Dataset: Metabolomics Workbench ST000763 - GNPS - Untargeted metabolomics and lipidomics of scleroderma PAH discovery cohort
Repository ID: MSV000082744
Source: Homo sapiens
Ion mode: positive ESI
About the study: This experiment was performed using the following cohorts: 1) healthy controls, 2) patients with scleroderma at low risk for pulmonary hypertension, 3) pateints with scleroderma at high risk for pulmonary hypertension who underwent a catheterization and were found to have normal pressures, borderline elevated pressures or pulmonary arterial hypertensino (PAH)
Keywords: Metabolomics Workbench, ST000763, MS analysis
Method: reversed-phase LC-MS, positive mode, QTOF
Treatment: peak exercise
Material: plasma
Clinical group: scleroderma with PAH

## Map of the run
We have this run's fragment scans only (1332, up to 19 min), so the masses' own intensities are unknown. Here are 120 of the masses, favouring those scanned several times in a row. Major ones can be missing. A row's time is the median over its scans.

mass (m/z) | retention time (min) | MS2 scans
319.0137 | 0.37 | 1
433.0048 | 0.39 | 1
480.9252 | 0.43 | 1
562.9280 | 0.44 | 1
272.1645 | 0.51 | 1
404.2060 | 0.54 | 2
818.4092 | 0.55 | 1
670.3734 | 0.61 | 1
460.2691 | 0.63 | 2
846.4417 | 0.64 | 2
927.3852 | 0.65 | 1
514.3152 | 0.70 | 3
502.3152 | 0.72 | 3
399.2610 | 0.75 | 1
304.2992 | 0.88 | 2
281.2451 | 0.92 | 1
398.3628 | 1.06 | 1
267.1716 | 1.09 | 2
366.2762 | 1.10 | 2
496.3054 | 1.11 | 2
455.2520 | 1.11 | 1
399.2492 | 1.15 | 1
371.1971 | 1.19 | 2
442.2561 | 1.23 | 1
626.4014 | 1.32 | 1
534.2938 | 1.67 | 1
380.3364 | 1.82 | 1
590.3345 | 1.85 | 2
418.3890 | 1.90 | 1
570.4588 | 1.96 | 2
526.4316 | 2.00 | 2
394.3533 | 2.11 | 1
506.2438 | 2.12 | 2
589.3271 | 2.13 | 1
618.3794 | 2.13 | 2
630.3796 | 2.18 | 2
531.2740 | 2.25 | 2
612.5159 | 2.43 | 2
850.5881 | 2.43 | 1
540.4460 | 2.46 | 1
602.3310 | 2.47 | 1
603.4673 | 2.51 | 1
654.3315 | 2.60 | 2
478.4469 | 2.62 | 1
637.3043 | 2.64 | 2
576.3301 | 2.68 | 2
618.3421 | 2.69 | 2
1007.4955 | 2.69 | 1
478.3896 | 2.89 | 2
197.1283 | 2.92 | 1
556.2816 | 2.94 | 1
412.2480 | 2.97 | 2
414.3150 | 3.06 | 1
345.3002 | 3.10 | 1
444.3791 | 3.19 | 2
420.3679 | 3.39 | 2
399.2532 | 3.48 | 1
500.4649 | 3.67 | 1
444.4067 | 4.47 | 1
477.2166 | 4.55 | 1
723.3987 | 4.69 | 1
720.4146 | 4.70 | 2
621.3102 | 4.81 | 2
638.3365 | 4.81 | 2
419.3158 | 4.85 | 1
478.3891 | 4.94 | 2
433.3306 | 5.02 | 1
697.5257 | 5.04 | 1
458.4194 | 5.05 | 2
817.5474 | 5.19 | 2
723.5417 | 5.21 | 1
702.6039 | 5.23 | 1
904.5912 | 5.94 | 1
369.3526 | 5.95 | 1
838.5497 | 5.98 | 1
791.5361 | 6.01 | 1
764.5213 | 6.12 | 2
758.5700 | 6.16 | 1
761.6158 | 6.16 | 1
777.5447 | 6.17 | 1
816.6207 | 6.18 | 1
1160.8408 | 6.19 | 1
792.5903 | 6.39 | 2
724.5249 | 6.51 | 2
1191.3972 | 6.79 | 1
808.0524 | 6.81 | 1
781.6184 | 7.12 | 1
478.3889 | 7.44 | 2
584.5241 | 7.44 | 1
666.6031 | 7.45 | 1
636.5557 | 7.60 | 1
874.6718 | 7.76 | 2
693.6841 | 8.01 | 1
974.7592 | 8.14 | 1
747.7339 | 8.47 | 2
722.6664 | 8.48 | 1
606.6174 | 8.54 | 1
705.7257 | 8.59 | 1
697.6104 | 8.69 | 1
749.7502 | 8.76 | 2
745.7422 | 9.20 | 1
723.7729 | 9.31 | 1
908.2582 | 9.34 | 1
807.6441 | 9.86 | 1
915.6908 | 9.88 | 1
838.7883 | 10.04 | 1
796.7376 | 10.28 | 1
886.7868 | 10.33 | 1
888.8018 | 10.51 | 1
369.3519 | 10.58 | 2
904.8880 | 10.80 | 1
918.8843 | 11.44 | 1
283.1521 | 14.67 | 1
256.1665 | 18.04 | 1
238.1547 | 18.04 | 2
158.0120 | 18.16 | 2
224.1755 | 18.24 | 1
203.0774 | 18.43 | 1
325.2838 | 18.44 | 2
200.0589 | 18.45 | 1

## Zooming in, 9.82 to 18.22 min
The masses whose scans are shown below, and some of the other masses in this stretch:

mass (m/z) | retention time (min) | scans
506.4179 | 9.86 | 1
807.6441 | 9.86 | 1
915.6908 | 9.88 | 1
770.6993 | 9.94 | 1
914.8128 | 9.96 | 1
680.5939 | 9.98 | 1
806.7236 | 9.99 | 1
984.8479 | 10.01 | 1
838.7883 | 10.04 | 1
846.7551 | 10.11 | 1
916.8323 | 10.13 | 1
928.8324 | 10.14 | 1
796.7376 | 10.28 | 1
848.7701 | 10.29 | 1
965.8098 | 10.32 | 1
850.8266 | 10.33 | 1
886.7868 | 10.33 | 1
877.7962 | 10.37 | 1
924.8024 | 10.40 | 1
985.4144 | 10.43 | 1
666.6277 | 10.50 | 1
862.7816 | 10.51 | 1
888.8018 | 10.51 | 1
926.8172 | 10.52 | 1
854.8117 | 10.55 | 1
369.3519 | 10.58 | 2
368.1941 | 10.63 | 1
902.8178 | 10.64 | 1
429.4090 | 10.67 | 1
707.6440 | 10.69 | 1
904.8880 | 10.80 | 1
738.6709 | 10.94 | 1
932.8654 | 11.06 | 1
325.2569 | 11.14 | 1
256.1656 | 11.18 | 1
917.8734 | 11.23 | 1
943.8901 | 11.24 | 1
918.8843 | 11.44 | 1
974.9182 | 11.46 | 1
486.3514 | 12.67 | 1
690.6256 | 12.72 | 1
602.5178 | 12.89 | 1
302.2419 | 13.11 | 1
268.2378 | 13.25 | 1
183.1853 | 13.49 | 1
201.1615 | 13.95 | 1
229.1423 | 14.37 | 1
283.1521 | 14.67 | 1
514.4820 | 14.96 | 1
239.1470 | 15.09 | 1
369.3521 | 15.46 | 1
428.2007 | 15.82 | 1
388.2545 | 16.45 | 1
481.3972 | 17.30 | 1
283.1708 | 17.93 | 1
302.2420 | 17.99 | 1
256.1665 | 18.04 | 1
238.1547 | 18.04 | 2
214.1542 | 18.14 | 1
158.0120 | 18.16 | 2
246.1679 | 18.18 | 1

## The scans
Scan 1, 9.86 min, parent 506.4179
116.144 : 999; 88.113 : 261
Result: By mass alone: 116.144 C7H18N+, 88.113 C5H14N+. Formula candidates: C31H56NO4+, score 0.40.

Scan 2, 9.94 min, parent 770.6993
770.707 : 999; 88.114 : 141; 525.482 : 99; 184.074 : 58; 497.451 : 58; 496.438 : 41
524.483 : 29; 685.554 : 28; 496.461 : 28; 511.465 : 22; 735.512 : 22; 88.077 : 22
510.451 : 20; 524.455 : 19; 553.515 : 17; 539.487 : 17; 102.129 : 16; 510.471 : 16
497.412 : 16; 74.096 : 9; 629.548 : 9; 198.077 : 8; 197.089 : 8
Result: By mass alone: 102.129 C6H16N+, 74.096 C4H12N+.

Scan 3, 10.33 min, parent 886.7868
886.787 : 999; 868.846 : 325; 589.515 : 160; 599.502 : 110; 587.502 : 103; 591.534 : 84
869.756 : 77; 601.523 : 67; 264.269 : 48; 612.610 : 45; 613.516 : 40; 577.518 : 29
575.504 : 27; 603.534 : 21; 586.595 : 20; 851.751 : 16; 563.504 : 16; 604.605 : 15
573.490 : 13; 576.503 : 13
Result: Assigned product ions: 869.756 C56H101O6+, 599.502 C39H67O4+, 591.534 C38H71O4+, 587.502 C38H67O4+. [M+NH4]+ of TG 53:4, C56H100O6 (rule-based lipid annotation).

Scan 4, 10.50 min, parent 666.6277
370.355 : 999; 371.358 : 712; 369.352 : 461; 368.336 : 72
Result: Best ion formula, uncertain: C46H81O2+. What was isolated is the M+1 isotope of that ion.

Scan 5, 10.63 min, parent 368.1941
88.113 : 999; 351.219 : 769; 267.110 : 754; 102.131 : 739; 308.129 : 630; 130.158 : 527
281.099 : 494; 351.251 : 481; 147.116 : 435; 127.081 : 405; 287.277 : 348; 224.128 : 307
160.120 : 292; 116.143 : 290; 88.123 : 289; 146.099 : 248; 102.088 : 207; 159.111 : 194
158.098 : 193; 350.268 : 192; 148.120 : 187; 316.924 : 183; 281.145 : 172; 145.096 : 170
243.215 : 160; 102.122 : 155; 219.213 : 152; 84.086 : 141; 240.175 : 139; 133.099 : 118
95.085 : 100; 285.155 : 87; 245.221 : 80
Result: By mass alone: 158.098 C11H12N+, 116.143 C7H18N+, 95.085 C7H11+, 88.113 C5H14N+.

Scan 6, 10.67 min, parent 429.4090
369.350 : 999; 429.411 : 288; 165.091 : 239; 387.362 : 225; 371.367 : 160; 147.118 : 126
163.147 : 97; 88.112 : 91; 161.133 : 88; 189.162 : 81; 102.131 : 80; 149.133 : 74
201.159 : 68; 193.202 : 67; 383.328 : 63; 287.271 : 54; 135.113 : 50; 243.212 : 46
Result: Neutral losses: C3H6 to 387.362. Best ion formula, uncertain: C30H53O+.

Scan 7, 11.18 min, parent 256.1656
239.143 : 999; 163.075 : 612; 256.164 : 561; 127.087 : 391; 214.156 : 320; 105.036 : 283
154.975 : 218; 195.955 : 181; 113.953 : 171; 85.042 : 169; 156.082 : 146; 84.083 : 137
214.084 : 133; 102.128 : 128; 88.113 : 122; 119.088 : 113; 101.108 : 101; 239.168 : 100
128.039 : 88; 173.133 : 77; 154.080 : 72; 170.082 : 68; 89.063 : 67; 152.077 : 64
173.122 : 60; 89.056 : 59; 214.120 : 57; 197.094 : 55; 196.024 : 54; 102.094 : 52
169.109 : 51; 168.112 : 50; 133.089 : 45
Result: Neutral losses: C2H2O to 214.156. By mass alone: 173.133 C13H17+, 127.087 C6H11N2O+, 102.128 C6H16N+, 101.108 C5H13N2+, 88.113 C5H14N+.

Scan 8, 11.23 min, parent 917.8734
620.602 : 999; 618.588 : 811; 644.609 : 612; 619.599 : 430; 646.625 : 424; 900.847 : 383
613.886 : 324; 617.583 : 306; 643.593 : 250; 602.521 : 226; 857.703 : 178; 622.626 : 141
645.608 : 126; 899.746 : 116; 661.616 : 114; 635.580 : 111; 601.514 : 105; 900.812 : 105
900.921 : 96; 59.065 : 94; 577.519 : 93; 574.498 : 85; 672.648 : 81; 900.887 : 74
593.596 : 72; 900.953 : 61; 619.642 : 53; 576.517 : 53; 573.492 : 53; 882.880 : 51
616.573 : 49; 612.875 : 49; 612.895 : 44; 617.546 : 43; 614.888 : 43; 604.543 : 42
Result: Neutral losses: NH3 to 900.847. Best ion formula, uncertain: C59H114NO5+. Class: Glycerolipids. What was isolated is the M+1 isotope of that ion.

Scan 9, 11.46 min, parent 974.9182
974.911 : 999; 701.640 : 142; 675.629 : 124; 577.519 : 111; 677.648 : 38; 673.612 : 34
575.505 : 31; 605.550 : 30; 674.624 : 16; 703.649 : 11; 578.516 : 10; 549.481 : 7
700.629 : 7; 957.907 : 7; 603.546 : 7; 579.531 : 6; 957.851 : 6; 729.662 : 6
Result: Fragment formulas: 677.648 C44H85O4+, 675.629 C44H83O4+, 673.612 C44H81O4+, 605.550 C39H73O4+, 577.519 C37H69O4+, 575.505 C37H67O4+. Ion formula C62H120NO6+; adduct and structure open. Class: Glycerolipids.

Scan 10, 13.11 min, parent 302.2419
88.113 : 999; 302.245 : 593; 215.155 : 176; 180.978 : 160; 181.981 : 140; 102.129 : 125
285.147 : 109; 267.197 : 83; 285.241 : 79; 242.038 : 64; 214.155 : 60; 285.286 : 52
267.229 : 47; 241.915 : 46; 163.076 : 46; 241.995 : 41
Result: By mass alone: 102.129 C6H16N+, 88.113 C5H14N+.

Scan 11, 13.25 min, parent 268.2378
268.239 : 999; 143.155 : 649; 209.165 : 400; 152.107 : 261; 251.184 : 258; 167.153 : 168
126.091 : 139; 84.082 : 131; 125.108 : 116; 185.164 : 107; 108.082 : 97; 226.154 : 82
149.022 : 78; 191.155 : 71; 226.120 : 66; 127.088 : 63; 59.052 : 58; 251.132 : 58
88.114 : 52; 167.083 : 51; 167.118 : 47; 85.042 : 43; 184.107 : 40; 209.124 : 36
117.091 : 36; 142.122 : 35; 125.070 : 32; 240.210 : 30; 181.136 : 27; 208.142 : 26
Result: Neutral losses: C3H9N to 209.165. By mass alone: 143.155 C8H19N2+, 125.108 C7H13N2+, 108.082 C7H10N+. Formula candidates: C15H30N3O+, score 0.25.

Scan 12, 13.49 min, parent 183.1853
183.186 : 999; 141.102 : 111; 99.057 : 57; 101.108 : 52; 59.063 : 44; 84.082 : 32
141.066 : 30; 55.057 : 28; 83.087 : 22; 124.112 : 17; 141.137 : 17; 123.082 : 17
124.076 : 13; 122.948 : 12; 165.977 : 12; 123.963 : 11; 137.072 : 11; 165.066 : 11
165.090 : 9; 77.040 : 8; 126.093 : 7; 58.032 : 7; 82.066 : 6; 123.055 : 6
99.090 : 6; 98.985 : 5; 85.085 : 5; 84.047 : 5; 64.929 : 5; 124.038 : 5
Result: Neutral losses: C3H9N to 124.112. Ion C11H23N2+, likely [M+H]+ of C11H22N2; structure open.

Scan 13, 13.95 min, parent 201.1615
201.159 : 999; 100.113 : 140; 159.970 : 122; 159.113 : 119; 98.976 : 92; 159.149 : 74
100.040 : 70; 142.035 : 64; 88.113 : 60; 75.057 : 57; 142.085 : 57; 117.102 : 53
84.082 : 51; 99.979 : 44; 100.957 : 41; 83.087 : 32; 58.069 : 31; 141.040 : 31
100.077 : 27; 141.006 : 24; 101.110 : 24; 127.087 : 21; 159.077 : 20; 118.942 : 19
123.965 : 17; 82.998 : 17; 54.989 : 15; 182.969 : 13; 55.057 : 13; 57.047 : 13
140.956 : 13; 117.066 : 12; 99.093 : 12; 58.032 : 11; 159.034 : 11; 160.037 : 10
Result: By mass alone: 159.113 C7H15N2O2+, 117.102 C5H13N2O+, 100.113 C6H14N+, 100.040 C4H6NO2+, 88.113 C5H14N+.

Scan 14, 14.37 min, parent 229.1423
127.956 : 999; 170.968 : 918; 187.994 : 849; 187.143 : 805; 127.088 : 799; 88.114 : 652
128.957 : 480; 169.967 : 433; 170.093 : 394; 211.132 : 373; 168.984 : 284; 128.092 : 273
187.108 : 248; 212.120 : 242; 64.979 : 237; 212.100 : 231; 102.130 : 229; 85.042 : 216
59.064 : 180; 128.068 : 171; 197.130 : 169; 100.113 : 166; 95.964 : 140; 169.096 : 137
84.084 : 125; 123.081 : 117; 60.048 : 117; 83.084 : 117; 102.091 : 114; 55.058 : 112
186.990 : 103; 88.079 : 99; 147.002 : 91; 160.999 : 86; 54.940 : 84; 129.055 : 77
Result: Neutral losses: H2O to 211.132, C6H10O4 to 83.084. Best ion formula, uncertain: C12H21O4+. The call may need more than this one scan.

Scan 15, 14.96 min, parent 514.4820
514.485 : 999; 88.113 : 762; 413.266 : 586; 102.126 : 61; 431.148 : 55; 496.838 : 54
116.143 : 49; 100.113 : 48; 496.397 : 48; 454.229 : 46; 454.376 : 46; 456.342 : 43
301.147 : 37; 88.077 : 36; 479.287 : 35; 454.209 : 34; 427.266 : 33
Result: By mass alone: 116.143 C7H18N+, 100.113 C6H14N+.

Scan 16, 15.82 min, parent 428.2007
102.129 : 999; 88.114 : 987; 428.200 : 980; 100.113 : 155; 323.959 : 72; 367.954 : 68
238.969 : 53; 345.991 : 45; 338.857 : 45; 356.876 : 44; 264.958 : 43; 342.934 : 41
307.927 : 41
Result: By mass alone: 102.129 C6H16N+, 100.113 C6H14N+.

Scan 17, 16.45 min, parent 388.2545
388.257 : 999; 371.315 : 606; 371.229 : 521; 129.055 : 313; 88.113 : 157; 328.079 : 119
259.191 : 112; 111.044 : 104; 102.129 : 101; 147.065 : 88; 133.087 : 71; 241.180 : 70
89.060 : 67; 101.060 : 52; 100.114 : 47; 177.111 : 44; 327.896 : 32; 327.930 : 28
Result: Neutral losses: NH3 to 371.229. Assigned ions: 371.229 C16H35O9+, 259.191 C14H27O4+, 147.065 C6H11O4+, 133.087 C6H13O3+, 129.055 C6H9O3+, 111.044 C6H7O2+. Best ion formula, uncertain: C16H38NO9+.

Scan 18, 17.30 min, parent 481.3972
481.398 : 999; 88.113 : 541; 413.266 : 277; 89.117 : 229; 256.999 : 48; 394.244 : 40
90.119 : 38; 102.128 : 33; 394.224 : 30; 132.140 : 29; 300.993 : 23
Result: By mass alone: 102.128 C6H16N+, 88.113 C5H14N+.

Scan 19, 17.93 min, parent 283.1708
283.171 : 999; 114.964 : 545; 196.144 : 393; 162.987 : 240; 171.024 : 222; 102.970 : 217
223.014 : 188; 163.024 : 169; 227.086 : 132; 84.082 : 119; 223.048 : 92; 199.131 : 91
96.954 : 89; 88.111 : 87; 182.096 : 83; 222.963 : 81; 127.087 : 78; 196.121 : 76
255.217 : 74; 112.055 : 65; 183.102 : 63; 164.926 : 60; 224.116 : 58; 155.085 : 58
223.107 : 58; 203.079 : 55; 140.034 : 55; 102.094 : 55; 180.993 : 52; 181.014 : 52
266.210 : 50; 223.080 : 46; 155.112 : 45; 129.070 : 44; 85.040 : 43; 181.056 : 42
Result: By mass alone: 155.085 C12H11+, 129.070 C10H9+.

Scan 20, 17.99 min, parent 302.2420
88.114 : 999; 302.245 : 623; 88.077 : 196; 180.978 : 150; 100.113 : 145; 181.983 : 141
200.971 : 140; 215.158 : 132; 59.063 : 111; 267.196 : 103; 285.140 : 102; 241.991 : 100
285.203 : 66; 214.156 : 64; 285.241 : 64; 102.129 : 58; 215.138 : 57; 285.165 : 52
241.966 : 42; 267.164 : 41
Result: By mass alone: 102.129 C6H16N+, 88.077 C4H10NO+.

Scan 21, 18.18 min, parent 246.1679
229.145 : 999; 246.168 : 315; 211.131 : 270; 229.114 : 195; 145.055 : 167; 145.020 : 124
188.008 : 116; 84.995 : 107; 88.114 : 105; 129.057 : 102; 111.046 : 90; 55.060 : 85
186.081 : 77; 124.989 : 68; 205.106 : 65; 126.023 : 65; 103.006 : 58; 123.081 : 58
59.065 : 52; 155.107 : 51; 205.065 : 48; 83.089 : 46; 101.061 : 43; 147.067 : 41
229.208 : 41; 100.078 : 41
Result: Neutral losses: H2O + NH3 to 211.131.

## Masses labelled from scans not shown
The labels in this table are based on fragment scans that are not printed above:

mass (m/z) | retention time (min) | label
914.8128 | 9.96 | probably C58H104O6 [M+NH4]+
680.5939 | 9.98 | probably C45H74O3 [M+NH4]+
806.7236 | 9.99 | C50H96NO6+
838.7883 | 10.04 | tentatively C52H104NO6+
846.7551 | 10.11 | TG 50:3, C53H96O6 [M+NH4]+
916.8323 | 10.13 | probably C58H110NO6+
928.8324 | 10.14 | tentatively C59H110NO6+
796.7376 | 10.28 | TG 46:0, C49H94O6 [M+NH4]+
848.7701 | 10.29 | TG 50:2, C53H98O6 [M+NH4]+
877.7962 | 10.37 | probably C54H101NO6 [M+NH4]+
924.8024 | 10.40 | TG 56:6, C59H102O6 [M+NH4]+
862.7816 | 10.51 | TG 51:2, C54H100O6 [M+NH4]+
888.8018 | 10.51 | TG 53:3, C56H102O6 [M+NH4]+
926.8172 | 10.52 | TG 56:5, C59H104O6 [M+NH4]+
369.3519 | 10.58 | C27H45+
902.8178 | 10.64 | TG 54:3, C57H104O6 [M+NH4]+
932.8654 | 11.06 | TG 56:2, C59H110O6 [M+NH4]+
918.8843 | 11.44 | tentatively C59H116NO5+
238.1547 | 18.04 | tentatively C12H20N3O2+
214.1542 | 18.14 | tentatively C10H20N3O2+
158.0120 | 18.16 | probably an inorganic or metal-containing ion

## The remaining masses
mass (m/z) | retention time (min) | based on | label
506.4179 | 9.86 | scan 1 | unknown
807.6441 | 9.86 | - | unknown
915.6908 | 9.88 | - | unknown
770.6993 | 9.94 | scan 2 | unknown
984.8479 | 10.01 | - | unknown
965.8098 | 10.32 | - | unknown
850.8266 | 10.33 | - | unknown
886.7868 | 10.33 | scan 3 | TG 53:4, C56H100O6 [M+NH4]+
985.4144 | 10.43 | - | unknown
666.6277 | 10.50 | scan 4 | perhaps an isotope peak of C46H81O2+
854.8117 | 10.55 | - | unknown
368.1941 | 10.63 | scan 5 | unknown
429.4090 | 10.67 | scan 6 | tentatively C30H53O+
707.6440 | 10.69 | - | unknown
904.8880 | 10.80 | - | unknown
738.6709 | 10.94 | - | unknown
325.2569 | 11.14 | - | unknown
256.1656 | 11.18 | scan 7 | unknown
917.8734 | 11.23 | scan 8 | perhaps an isotope peak of C59H114NO5+
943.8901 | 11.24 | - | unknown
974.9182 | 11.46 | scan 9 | C62H120NO6+
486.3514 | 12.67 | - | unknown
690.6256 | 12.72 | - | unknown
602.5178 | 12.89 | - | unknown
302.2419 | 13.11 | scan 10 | unknown
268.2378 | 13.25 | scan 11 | unknown
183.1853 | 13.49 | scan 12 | probably C11H22N2 [M+H]+
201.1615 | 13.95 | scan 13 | unknown
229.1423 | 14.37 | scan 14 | tentatively C12H21O4+
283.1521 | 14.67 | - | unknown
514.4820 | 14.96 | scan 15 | unknown
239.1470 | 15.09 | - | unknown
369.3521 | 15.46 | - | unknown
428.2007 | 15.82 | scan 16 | unknown
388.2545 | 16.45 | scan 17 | tentatively C16H38NO9+
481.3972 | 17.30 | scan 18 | unknown
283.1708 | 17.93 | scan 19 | unknown
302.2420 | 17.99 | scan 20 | unknown
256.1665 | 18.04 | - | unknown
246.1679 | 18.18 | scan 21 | unknown